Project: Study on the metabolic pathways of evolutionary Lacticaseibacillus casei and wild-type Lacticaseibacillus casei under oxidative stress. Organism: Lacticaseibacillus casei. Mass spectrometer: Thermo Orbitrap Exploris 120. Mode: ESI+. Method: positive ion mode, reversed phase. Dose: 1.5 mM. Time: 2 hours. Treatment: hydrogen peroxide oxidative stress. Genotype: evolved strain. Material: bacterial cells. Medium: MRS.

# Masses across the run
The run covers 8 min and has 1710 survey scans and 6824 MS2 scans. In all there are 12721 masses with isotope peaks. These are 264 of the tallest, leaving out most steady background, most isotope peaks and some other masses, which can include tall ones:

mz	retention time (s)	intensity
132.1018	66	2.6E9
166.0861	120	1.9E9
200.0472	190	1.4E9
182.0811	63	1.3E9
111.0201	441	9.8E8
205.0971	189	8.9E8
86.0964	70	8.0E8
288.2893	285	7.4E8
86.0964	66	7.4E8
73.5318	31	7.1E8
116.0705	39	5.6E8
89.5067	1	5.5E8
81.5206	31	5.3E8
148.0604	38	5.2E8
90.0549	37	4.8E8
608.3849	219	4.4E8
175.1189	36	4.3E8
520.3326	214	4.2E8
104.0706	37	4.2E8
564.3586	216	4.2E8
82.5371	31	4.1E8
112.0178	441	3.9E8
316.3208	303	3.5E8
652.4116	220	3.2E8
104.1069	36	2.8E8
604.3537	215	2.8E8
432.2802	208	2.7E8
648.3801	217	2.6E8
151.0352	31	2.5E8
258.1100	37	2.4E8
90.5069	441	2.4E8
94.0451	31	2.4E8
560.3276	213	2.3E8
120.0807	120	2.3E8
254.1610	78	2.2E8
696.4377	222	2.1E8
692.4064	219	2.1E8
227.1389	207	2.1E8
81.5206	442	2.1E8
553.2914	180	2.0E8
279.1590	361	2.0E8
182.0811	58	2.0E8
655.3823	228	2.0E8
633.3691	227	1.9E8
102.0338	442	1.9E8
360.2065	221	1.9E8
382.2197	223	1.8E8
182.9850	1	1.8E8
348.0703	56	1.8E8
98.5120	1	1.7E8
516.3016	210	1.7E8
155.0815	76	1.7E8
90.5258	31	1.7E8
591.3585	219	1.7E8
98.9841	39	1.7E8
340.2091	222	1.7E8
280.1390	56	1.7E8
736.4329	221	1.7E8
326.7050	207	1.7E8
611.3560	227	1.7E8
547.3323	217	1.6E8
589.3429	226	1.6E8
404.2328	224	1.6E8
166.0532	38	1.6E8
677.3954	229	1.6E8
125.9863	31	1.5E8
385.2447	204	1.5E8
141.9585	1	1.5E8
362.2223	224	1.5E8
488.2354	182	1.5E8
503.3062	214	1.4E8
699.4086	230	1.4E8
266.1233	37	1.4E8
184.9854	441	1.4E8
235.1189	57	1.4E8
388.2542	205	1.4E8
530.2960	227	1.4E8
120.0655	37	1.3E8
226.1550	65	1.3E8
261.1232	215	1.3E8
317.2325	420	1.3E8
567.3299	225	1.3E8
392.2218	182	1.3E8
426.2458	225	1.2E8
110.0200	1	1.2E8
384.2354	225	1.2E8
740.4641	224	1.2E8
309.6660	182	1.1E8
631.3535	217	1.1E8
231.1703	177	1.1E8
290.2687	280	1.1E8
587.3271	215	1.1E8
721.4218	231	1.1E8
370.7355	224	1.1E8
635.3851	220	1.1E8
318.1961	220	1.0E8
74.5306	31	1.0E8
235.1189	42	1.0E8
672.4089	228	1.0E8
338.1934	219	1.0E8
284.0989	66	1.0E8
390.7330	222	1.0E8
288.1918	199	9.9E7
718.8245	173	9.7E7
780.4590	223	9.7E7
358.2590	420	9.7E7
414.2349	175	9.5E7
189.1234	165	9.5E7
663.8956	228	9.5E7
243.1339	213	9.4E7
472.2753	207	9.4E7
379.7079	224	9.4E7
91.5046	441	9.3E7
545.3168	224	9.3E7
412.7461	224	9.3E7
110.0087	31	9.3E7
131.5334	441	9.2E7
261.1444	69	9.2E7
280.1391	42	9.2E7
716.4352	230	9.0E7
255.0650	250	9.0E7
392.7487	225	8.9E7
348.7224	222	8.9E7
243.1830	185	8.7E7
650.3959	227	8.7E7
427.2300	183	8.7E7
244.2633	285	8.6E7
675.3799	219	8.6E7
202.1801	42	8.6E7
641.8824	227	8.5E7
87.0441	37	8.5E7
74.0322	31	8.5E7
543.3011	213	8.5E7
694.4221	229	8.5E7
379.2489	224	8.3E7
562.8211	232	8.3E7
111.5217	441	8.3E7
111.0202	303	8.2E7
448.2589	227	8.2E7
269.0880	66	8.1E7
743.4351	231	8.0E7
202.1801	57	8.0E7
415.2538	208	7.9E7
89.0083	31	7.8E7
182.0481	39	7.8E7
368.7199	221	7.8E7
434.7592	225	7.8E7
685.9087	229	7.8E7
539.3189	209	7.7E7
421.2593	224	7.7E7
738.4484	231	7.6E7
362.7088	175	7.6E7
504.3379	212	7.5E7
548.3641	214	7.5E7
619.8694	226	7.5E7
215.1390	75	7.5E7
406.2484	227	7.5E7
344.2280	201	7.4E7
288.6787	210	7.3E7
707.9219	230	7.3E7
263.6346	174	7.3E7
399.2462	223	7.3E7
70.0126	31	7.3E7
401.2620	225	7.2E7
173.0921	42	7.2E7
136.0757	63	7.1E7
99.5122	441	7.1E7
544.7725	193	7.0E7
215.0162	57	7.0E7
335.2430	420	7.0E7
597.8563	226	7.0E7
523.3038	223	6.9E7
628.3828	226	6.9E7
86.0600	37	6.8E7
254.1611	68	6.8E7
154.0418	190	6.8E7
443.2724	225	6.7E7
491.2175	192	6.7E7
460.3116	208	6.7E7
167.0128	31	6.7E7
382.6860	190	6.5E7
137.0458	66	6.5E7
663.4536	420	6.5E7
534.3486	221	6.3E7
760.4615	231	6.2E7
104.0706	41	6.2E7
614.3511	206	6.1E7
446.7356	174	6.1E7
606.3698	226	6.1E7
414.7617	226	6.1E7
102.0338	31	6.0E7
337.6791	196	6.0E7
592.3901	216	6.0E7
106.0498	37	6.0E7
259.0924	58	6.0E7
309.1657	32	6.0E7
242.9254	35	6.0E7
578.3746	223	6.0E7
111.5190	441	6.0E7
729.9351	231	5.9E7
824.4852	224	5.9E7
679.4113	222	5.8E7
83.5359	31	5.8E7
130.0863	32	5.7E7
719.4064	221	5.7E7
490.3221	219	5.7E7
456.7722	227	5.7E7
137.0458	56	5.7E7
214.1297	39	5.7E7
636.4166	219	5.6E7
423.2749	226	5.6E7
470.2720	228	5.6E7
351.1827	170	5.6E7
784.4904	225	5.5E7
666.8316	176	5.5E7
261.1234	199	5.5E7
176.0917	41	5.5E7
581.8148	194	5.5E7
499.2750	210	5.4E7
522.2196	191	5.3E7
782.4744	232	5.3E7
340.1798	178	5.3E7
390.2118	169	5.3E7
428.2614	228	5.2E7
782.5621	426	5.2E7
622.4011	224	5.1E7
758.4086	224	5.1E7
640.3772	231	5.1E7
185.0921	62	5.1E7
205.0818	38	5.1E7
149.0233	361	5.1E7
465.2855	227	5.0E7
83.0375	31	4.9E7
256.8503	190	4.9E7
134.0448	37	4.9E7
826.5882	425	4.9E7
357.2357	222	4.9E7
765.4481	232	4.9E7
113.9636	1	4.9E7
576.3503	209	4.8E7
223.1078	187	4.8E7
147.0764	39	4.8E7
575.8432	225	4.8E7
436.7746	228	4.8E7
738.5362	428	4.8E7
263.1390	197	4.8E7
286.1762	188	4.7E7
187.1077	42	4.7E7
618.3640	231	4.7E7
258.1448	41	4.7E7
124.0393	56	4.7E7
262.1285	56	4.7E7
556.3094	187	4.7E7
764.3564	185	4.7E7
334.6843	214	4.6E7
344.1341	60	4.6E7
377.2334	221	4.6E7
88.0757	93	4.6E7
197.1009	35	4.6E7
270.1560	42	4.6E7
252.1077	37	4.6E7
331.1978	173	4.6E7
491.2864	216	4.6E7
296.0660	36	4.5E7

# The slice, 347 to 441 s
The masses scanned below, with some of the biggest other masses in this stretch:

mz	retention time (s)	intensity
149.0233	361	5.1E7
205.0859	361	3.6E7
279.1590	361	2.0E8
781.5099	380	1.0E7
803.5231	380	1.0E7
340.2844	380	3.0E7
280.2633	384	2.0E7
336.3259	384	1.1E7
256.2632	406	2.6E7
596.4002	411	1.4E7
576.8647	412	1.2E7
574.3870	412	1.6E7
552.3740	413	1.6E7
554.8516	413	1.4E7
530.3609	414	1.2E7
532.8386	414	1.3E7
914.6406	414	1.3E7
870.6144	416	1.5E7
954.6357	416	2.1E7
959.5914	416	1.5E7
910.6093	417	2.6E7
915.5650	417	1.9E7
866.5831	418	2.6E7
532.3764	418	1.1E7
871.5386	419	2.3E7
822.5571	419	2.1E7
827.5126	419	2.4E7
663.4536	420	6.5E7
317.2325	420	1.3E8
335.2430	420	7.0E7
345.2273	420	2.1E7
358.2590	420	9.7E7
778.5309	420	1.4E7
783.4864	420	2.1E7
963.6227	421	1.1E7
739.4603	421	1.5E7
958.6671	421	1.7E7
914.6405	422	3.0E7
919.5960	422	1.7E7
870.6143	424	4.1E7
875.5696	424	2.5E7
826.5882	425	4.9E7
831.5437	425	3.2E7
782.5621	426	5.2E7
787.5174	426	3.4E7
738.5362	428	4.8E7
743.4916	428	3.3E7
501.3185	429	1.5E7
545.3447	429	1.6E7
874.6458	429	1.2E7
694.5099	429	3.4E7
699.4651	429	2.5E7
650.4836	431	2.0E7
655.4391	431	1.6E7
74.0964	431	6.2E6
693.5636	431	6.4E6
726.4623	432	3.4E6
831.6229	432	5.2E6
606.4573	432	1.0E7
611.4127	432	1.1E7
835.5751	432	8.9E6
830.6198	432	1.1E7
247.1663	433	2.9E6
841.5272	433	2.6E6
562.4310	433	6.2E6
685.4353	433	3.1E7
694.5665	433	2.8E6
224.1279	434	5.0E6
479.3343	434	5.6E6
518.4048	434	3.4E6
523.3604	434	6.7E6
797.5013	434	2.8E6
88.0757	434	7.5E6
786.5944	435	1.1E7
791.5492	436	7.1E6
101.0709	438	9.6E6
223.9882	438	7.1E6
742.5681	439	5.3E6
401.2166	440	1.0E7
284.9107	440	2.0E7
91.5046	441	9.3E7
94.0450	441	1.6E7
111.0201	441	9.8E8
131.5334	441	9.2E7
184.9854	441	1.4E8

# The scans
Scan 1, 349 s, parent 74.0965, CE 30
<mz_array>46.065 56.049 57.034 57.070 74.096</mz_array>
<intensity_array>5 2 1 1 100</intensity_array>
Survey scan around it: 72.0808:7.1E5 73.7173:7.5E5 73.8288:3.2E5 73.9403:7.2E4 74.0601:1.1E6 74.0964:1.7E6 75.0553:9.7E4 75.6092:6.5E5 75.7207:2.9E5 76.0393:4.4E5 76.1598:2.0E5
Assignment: Composition C4H12N+; not identified further. Confidence 1.00. Likely class: Organonitrogen compounds. The spectrum may be mixed.
Assigned peaks:
  74.096: precursor
  57.070: C4H9+
  46.065: C2H8N+

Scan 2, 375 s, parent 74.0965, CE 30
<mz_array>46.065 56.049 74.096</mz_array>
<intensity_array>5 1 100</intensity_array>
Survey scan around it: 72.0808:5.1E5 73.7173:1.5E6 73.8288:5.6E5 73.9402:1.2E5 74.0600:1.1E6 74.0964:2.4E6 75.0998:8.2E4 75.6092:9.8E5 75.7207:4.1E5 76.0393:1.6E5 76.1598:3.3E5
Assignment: Composition C4H12N+; not identified further. Confidence 1.00. Likely class: Organonitrogen compounds. The spectrum may be mixed.
Assigned peaks:
  74.096: precursor
  46.065: C2H8N+

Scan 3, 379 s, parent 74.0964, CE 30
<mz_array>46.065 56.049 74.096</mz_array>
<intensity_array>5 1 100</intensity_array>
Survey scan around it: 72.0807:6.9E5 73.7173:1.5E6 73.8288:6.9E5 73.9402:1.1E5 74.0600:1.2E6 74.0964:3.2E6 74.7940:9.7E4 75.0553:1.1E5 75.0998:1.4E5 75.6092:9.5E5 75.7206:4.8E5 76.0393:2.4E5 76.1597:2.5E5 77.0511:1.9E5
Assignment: Composition C4H12N+; not identified further. Confidence 1.00. Likely class: Organonitrogen compounds. The spectrum may be mixed.
Assigned peaks:
  74.096: precursor
  46.065: C2H8N+

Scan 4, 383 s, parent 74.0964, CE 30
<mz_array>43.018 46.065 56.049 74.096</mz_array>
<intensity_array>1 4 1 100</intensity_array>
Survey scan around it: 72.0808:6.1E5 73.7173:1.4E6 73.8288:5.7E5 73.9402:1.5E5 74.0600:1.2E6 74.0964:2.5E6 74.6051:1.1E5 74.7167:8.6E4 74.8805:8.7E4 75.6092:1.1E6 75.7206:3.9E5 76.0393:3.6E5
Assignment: Composition C4H12N+; not identified further. Confidence 1.00. Likely class: Organonitrogen compounds. The spectrum may be mixed.
Assigned peaks:
  74.096: precursor
  46.065: C2H8N+

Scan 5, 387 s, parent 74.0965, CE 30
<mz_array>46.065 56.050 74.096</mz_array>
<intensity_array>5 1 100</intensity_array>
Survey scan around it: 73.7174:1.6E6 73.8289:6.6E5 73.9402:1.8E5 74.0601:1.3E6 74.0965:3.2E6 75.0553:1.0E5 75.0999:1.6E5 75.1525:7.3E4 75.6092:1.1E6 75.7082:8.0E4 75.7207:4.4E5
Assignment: Composition C4H12N+; not identified further. Confidence 1.00. Likely class: Organonitrogen compounds. The spectrum may be mixed.
Assigned peaks:
  74.096: precursor
  46.065: C2H8N+

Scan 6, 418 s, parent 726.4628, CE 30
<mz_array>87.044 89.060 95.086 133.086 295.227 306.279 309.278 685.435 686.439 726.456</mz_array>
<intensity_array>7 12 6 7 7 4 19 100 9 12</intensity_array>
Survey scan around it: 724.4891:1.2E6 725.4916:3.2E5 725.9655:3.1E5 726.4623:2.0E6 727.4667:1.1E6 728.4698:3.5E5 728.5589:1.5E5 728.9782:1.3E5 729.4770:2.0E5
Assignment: Fragments with one fitting formula: 133.086 C6H13O3+, 95.086 C7H11+, 89.060 C4H9O2+, 87.044 C4H7O2+.

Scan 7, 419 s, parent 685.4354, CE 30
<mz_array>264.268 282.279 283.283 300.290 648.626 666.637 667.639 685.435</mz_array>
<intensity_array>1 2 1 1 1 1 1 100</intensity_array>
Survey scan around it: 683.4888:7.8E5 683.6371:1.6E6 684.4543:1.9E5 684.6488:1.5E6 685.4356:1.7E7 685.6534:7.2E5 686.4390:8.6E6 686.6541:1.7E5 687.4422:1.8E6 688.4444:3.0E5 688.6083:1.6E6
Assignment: Composition C42H63NaO4P+; not identified further. Another ion of the same compound would help confirm this.

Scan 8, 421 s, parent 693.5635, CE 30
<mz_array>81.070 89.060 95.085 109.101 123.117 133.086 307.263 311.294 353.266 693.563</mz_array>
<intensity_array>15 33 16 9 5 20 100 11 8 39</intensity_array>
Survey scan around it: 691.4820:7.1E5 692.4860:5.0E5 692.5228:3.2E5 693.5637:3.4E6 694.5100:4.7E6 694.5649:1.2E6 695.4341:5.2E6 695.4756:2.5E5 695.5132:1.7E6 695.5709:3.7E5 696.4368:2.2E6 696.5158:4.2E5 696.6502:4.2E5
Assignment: Tentative composition C40H78NaO7+. Confidence 0.82.
Assigned peaks:
  693.563: precursor
  353.266: C19H38NaO4+
  311.294: C20H39O2+
  307.263: C20H35O2+
  123.117: C9H15+
  109.101: C8H13+
  95.085: C7H11+
  81.070: C6H9+

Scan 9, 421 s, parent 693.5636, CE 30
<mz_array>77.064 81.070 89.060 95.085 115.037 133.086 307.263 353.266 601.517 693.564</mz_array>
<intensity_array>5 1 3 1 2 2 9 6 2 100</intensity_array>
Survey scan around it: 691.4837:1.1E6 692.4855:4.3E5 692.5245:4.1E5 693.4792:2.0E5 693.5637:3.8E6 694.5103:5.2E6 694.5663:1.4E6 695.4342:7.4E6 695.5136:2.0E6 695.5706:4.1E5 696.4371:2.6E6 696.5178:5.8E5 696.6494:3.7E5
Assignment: Tentative composition C40H78NaO7+. Confidence 0.82.
Assigned peaks:
  693.564: precursor
  601.517: C37H70NaO4+
  353.266: C19H38NaO4+
  307.263: C20H35O2+
  115.037: C3H8NaO3+
  95.085: C7H11+
  81.070: C6H9+

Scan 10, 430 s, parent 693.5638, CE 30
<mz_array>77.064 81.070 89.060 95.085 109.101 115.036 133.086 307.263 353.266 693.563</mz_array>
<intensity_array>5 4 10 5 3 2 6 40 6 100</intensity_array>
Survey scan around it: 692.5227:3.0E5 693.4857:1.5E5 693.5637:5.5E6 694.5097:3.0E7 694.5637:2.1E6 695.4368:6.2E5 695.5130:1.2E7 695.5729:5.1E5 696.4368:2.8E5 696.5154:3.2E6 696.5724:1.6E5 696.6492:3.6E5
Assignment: Tentative composition C40H78NaO7+. Confidence 0.82.
Assigned peaks:
  693.563: precursor
  353.266: C19H38NaO4+
  307.263: C20H35O2+
  115.036: C3H8NaO3+
  109.101: C8H13+
  95.085: C7H11+
  81.070: C6H9+

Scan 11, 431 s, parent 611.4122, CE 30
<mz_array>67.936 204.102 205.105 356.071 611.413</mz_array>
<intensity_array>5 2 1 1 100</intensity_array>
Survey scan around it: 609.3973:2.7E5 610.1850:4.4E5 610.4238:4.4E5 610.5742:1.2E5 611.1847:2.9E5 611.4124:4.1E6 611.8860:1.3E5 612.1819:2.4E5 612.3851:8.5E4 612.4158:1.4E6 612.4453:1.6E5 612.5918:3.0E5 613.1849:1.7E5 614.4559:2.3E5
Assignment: Composition C32H60NaO9+; not identified further. Another ion of the same compound would help confirm this.

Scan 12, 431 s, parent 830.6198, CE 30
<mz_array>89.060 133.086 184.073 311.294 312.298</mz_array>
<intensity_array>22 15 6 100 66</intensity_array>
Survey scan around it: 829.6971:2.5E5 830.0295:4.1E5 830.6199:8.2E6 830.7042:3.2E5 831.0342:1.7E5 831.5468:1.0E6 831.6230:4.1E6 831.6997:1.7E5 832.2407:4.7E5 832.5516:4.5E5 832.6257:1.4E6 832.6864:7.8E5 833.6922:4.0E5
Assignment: Likely CCCCCCCCCCCCCCCCCC(=O)OCCOCCOCCOCCOCCOCCOCCOCCOCCOCCOCCOCCO or a close isomer (C42H84O14, [M+NH4]+). Confidence 0.72. Likely class: Fatty Acyls.
Assigned peaks:
  311.294: C20H39O2+
  133.086: C6H13O3+
  89.060: C4H9O2+

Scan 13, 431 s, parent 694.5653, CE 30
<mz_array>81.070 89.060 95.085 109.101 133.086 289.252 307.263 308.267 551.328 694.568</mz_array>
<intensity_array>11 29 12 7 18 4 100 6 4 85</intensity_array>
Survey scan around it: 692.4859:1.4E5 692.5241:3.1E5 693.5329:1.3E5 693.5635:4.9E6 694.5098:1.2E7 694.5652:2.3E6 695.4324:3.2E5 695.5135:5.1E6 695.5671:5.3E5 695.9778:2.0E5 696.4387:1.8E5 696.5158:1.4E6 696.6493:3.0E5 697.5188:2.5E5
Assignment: Tentative composition C40H78NaO7+. The selected precursor is its M+1 isotope peak. Confidence 0.74. The spectrum may be mixed.

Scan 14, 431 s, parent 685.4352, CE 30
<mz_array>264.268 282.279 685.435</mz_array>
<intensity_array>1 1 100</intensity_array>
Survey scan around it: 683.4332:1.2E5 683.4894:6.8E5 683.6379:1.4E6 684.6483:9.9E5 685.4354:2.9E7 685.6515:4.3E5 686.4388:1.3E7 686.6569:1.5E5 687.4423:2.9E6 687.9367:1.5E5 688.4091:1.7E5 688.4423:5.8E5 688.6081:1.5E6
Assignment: Composition C42H63NaO4P+; not identified further. Another ion of the same compound would help confirm this.

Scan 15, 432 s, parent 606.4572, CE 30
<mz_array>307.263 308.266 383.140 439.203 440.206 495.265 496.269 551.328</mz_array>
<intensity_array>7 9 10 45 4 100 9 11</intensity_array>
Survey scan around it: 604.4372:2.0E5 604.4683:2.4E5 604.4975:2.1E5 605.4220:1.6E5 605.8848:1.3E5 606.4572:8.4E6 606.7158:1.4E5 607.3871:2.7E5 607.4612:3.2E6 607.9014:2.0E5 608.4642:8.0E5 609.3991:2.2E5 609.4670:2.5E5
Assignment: Composition C32H64NO9+; not identified further. A better scan would help confirm this. Much of the strong signal is not assigned to this ion.

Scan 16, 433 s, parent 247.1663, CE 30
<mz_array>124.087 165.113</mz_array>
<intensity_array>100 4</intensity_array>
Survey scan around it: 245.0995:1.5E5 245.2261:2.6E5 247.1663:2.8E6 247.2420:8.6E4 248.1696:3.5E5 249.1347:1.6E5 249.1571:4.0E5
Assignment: Tentative composition C12H19N6+. Confidence 0.74.
Assigned peaks:
  124.087: C6H10N3+

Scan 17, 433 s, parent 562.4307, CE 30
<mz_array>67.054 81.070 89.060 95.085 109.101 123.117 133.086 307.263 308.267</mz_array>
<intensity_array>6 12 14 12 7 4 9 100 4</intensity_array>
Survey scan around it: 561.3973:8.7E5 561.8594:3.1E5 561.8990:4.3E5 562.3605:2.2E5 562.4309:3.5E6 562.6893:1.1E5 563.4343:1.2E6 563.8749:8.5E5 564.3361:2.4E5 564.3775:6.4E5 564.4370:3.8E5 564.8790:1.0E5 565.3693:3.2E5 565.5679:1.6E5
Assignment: [M+NH4]+ of C30H56O8; a weak lead is CCCCCC=CCC=CCCCCCCCC(=O)OCCOCCOCCOCCOCCOCCO or something close to it. Confidence 0.64. Likely class: Fatty Acyls.
Assigned peaks:
  307.263: C20H35O2+
  123.117: C9H15+
  109.101: C8H13+
  95.085: C7H11+
  81.070: C6H9+
  67.054: C5H7+

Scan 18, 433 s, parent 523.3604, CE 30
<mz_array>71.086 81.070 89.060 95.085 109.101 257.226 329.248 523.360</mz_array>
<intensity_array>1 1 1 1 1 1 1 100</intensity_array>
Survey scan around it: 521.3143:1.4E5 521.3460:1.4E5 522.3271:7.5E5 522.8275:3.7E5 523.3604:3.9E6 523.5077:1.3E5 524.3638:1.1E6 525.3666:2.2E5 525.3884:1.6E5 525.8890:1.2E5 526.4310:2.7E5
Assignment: Likely formula C28H52O7 ([M+Na]+, ion C28H52NaO7+). Another ion of the same compound would help confirm this. Confidence 0.90.
Assigned peaks:
  523.360: precursor
  257.226: C19H29+
  109.101: C8H13+
  95.085: C7H11+
  81.070: C6H9+
  71.086: C5H11+

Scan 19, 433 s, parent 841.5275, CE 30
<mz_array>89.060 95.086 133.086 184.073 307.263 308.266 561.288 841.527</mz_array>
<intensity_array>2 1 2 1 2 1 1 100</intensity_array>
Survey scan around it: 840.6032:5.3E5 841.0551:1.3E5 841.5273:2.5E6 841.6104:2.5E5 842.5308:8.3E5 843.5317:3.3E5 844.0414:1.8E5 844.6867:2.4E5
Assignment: Fragments with one fitting formula: 133.086 C6H13O3+, 95.086 C7H11+, 89.060 C4H9O2+.

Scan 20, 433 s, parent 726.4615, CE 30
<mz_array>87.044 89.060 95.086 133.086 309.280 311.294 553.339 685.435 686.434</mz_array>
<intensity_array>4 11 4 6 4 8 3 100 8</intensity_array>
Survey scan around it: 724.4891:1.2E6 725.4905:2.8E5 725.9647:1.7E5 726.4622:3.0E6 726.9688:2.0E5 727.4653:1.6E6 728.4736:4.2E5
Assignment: Fragments with one fitting formula: 133.086 C6H13O3+, 89.060 C4H9O2+.

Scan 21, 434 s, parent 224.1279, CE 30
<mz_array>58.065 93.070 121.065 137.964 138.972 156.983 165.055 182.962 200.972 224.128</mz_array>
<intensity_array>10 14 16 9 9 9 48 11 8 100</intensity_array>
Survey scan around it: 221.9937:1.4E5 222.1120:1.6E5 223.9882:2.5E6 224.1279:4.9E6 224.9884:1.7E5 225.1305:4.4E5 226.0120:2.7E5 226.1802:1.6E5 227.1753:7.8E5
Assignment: Composition C12H18NO3+; not identified further. Confidence 1.00.
Assigned peaks:
  224.128: precursor
  165.055: C9H9O3+
  121.065: C8H9O+
  93.070: C7H9+
  58.065: C3H8N+

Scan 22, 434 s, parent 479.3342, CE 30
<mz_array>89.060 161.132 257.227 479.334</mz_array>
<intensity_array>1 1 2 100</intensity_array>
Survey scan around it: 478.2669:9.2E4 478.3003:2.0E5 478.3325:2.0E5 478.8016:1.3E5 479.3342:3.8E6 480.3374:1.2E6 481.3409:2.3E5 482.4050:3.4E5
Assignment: Likely formula C26H48O6 ([M+Na]+, ion C26H48NaO6+). Another ion of the same compound would help confirm this. Confidence 0.86.
Assigned peaks:
  479.334: precursor
  257.227: C19H29+
  161.132: C12H17+

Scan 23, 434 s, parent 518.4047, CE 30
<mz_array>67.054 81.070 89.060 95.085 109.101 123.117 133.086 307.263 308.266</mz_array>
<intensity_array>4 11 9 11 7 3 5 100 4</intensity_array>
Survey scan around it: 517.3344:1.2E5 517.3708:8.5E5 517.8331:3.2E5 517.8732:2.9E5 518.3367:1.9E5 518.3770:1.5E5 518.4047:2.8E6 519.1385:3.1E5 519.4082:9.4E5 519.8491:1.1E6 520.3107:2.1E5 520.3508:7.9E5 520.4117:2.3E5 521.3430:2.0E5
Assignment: Elutes with scan 18, and the two masses fit one molecule, C28H52O7, as [M+Na]+ there and [M+NH4]+ here. That would make the ion C28H56NO7+.

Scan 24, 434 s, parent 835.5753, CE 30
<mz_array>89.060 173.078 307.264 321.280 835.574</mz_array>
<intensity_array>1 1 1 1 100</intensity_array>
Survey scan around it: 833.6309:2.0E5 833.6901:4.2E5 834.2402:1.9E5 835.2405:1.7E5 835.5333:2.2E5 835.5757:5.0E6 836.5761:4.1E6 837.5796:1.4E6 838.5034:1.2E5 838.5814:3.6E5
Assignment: Appears at about the same time as scan 12, and together they fit one molecule, C42H84O14, as [M+NH4]+ there and [M+Na]+ here. [M+Na]+ of C42H84O14; a weak lead is CCCCCCCCCCCCCCCCCC(=O)OCCOCCOCCOCCOCCOCCOCCOCCOCCOCCOCCOCCO or something close to it. Confidence 0.68. Likely class: Fatty Acyls. Another ion of the same compound would help confirm this.
Assigned peaks:
  835.574: precursor
  307.264: C20H35O2+
  173.078: C6H14NaO4+
  89.060: C4H9O2+

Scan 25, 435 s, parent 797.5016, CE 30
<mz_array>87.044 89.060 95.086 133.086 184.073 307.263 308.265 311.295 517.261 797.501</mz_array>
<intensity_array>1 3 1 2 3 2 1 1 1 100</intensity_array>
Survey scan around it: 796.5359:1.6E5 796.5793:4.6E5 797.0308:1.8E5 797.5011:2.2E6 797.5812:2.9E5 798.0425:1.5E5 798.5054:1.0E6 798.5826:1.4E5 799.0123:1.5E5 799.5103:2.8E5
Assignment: Fragments with one fitting formula: 133.086 C6H13O3+, 95.086 C7H11+, 89.060 C4H9O2+, 87.044 C4H7O2+.

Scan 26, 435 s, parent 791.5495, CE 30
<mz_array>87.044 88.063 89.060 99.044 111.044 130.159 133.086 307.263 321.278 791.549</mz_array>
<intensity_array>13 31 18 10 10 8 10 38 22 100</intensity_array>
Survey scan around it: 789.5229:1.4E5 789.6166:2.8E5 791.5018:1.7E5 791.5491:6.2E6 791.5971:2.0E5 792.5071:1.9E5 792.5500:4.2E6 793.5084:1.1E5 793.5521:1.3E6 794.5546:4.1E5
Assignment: [M+Na]+ of C40H80O13; a weak lead is CCCCCCCCCCCCCCCCCC(=O)OCCOCCOCCOCCOCCOCCOCCOCCOCCOCCOCCO or something close to it. Another ion of the same compound would help confirm this. Confidence 0.62.
Assigned peaks:
  791.549: precursor
  321.278: C21H37O2+
  307.263: C20H35O2+
  133.086: C6H13O3+
  111.044: C6H7O2+
  99.044: C5H7O2+
  89.060: C4H9O2+
  87.044: C4H7O2+

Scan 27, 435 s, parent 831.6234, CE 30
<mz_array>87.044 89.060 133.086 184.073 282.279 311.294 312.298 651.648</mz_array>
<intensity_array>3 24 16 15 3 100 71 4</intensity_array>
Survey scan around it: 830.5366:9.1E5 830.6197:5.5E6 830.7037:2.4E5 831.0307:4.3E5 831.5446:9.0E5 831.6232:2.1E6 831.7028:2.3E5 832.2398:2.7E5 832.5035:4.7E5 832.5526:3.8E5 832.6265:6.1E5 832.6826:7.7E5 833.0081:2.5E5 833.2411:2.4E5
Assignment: [M+NH4]+ of C42H84O14; a weak lead is CCCCCCCCCCCCCCCCCC(=O)OCCOCCOCCOCCOCCOCCOCCOCCOCCOCCOCCOCCO or something close to it. The selected precursor is its M+1 isotope peak. Confidence 0.68.

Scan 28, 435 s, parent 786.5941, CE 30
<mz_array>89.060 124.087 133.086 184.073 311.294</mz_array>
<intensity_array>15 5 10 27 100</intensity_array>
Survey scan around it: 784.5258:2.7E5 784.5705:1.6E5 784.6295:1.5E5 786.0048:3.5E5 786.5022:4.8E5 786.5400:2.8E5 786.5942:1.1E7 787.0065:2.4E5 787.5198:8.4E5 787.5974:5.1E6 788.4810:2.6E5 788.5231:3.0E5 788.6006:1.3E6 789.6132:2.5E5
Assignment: Appears at about the same time as scan 26, and the two masses fit one molecule, C40H80O13, as [M+Na]+ there and [M+NH4]+ here. [M+NH4]+ of C40H80O13; a weak lead is CCCCCCCCCCCCCCCCCC(=O)OCCOCCOCCOCCOCCOCCOCCOCCOCCOCCOCCO or something close to it. Confidence 0.66. Likely class: Fatty Acyls.
Assigned peaks:
  311.294: C20H39O2+
  133.086: C6H13O3+
  89.060: C4H9O2+

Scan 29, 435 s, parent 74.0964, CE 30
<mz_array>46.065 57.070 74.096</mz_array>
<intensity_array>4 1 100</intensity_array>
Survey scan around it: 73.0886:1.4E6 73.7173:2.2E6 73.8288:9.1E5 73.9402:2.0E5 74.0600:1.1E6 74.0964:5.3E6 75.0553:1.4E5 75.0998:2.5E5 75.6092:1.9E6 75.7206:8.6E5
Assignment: Composition C4H12N+; not identified further. Confidence 1.00. Likely class: Organonitrogen compounds.
Assigned peaks:
  74.096: precursor
  57.070: C4H9+
  46.065: C2H8N+

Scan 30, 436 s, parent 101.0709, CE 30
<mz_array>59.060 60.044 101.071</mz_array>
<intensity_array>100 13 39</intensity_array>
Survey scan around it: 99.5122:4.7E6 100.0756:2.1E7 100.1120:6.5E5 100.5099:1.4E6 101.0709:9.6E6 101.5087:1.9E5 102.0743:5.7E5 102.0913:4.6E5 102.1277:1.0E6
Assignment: Likely formula C4H8N2O ([M+H]+, ion C4H9N2O+). Confidence 0.98. Likely class: Carboxylic acids and derivatives.
Assigned peaks:
  101.071: precursor
  60.044: C2H6NO+
  59.060: C2H7N2+

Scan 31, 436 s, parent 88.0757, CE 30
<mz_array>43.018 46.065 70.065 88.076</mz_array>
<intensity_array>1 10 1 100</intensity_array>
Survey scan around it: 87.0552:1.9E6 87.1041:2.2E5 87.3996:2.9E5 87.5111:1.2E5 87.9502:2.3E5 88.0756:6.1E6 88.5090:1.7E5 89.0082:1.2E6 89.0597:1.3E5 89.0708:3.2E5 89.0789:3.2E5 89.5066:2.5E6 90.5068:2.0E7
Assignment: Likely formula C4H9NO ([M+H]+, ion C4H10NO+). Confidence 0.99.
Candidates for C4H9NO [M+H]+, with the chance of each:
  Dimethylacetamide, CC(=O)N(C)C, p=37%
  N-ethylacetamide, CCNC(C)=O, p=11%
  other, p=52%
Assigned peaks:
  88.076: precursor
  70.065: C4H8N+
  46.065: C2H8N+
  43.018: C2H3O+

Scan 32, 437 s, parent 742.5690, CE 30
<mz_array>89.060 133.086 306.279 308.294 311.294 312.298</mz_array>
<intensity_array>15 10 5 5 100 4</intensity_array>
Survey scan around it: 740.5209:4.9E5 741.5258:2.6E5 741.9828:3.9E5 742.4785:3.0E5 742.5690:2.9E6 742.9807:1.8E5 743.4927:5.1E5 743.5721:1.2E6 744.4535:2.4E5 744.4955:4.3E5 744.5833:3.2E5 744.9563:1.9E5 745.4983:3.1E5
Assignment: [M+NH4]+ of C38H76O12; a weak lead is CCCCCCCCCCCCCCCCCC(=O)OCCOCCOCCOCCOCCOCCOCCOCCOCCOCCO or something close to it. Confidence 0.68.
Assigned peaks:
  311.294: C20H39O2+
  308.294: C20H38NO+
  306.279: C20H36NO+
  133.086: C6H13O3+
  89.060: C4H9O2+

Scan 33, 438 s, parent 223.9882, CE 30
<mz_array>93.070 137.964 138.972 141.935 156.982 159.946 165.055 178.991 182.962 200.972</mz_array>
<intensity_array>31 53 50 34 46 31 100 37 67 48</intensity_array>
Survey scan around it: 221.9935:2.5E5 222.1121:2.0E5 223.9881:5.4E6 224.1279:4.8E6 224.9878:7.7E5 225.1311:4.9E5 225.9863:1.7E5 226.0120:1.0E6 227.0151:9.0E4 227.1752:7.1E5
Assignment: Reads as iron adduct ion (FeC7H8N2O3+). Confidence 0.87.

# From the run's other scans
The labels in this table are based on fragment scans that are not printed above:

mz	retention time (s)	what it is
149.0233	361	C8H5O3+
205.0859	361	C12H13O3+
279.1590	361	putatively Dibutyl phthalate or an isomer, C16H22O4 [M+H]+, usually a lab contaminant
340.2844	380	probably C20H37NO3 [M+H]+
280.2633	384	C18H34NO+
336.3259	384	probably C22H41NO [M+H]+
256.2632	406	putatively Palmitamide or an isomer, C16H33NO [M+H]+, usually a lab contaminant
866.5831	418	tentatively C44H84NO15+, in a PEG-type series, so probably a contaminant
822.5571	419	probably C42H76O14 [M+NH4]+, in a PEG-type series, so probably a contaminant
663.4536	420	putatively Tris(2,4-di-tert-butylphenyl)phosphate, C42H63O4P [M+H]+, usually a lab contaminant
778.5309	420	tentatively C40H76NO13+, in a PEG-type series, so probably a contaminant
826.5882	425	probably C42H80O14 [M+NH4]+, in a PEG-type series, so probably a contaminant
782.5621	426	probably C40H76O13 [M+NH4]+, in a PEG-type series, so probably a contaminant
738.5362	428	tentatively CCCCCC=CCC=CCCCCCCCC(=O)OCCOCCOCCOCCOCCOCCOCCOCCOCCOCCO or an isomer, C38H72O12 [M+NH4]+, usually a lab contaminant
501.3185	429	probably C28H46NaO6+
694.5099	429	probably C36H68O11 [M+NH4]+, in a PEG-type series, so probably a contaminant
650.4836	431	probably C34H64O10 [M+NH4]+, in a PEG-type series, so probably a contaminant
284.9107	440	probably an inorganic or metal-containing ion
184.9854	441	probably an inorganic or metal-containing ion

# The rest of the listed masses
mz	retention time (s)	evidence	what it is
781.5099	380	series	likely an ethoxylated polymer, in a series with steps of C2H4O
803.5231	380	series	likely an ethoxylated polymer, in a series with steps of C2H4O
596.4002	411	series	likely an ethoxylated polymer, in a series with steps of C2H4O
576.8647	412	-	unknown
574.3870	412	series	likely an ethoxylated polymer, in a series with steps of C2H4O
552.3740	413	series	likely an ethoxylated polymer, in a series with steps of C2H4O
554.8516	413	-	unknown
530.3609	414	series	likely an ethoxylated polymer, in a series with steps of C2H4O
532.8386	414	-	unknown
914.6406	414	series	likely an ethoxylated polymer, in a series with steps of C2H4O
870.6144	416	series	likely an ethoxylated polymer, in a series with steps of C2H4O
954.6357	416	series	likely an ethoxylated polymer, in a series with steps of C2H4O
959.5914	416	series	likely an ethoxylated polymer, in a series with steps of C2H4O
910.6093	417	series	likely an ethoxylated polymer, in a series with steps of C2H4O
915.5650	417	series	likely an ethoxylated polymer, in a series with steps of C2H4O
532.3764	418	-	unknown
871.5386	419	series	likely an ethoxylated polymer, in a series with steps of C2H4O
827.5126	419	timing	probably [M+Na]+ of the molecule that gives 822.5571 (C42H76O14), in a PEG-type series, so probably a contaminant
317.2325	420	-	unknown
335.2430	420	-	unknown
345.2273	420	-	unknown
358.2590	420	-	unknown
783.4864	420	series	likely an ethoxylated polymer, in a series with steps of C2H4O
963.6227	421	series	likely an ethoxylated polymer, in a series with steps of C2H4O
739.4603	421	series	likely an ethoxylated polymer, in a series with steps of C2H4O
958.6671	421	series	likely an ethoxylated polymer, in a series with steps of C2H4O
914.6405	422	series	likely an ethoxylated polymer, in a series with steps of C2H4O
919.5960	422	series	likely an ethoxylated polymer, in a series with steps of C2H4O
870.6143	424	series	likely an ethoxylated polymer, in a series with steps of C2H4O
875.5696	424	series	likely an ethoxylated polymer, in a series with steps of C2H4O
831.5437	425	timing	probably [M+Na]+ of the molecule that gives 826.5882 (C42H80O14), in a PEG-type series, so probably a contaminant
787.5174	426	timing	probably [M+Na]+ of the molecule that gives 782.5621 (C40H76O13), in a PEG-type series, so probably a contaminant
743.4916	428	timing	probably [M+Na]+ of the molecule that gives 738.5362 (C38H72O12), usually a lab contaminant
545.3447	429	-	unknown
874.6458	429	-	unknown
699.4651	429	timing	probably [M+Na]+ of the molecule that gives 694.5099 (C36H68O11), in a PEG-type series, so probably a contaminant
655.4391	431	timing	probably [M+Na]+ of the molecule that gives 650.4836 (C34H64O10), in a PEG-type series, so probably a contaminant
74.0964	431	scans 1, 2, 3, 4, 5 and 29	C4H12N+ (the spectrum may be mixed)
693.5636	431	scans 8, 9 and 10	tentatively C40H78NaO7+
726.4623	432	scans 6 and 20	unknown
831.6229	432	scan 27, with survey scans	probably an isotope peak of 830.6198
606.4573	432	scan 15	probably C32H64NO9+ (the spectrum may be mixed), in a PEG-type series, so probably a contaminant
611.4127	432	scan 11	probably C32H60NaO9+, in a PEG-type series, so probably a contaminant
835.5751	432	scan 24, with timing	probably [M+Na]+ of the molecule that gives 830.6198 (C42H84O14), usually a lab contaminant
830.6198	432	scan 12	likely CCCCCCCCCCCCCCCCCC(=O)OCCOCCOCCOCCOCCOCCOCCOCCOCCOCCOCCOCCO or an isomer, C42H84O14 [M+NH4]+, usually a lab contaminant
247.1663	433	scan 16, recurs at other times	tentatively C12H19N6+ (perhaps background, or a peak's tail)
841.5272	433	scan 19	unknown
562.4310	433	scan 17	tentatively CCCCCC=CCC=CCCCCCCCC(=O)OCCOCCOCCOCCOCCOCCO or an isomer, C30H56O8 [M+NH4]+, usually a lab contaminant
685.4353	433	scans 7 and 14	probably C42H63NaO4P+
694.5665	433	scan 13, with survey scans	probably an isotope peak of 693.5636
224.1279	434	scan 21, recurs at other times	C12H18NO3+ (perhaps background, or a peak's tail)
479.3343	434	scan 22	probably C26H48O6 [M+Na]+
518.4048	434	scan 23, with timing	probably [M+NH4]+ of the molecule that gives 523.3604 (C28H52O7)
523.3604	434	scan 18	probably C28H52O7 [M+Na]+
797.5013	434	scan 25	unknown
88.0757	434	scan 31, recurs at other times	probably C4H9NO [M+H]+ (perhaps background, or a peak's tail)
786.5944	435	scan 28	tentatively CCCCCCCCCCCCCCCCCC(=O)OCCOCCOCCOCCOCCOCCOCCOCCOCCOCCOCCO or an isomer, C40H80O13 [M+NH4]+, usually a lab contaminant
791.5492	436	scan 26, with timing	probably [M+Na]+ of the molecule that gives 786.5944 (C40H80O13), usually a lab contaminant
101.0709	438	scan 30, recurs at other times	probably C4H8N2O [M+H]+ (perhaps background, or a peak's tail)
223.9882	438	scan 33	probably an iron adduct ion
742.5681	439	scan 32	tentatively CCCCCCCCCCCCCCCCCC(=O)OCCOCCOCCOCCOCCOCCOCCOCCOCCOCCO or an isomer, C38H76O12 [M+NH4]+, usually a lab contaminant
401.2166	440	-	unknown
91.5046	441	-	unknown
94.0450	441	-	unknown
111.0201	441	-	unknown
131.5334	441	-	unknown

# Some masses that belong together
- At 419 s, 2 masses probably come from one molecule, C42H76O14, in a PEG-type series, so probably a contaminant: 822.5571 [M+NH4]+ and 827.5126 [M+Na]+.
- At 425 s, 2 masses probably come from one molecule, C42H80O14, in a PEG-type series, so probably a contaminant: 826.5882 [M+NH4]+ and 831.5437 [M+Na]+.
- At 426 s, 2 masses probably come from one molecule, C40H76O13, in a PEG-type series, so probably a contaminant: 782.5621 [M+NH4]+ and 787.5174 [M+Na]+.
- At 428 s, 2 masses probably come from one molecule, tentatively CCCCCC=CCC=CCCCCCCCC(=O)OCCOCCOCCOCCOCCOCCOCCOCCOCCOCCO or an isomer (C38H72O12), usually a lab contaminant: 738.5362 [M+NH4]+ and 743.4916 [M+Na]+.
- At 429 s, 2 masses probably come from one molecule, C36H68O11, in a PEG-type series, so probably a contaminant: 694.5099 [M+NH4]+ and 699.4651 [M+Na]+.
- At 431 s, 2 masses probably come from one molecule, C34H64O10, in a PEG-type series, so probably a contaminant: 650.4836 [M+NH4]+ and 655.4391 [M+Na]+.
- At 432 s, 2 masses probably come from one molecule, likely CCCCCCCCCCCCCCCCCC(=O)OCCOCCOCCOCCOCCOCCOCCOCCOCCOCCOCCOCCO or an isomer (C42H84O14), usually a lab contaminant: 830.6198 [M+NH4]+ and 835.5751 [M+Na]+.
- At 434 s, 2 masses probably come from one molecule, C28H52O7: 523.3604 [M+Na]+ and 518.4048 [M+NH4]+.
- At 435 s, 2 masses probably come from one molecule, tentatively CCCCCCCCCCCCCCCCCC(=O)OCCOCCOCCOCCOCCOCCOCCOCCOCCOCCOCCO or an isomer (C40H80O13), usually a lab contaminant: 786.5944 [M+NH4]+ and 791.5492 [M+Na]+.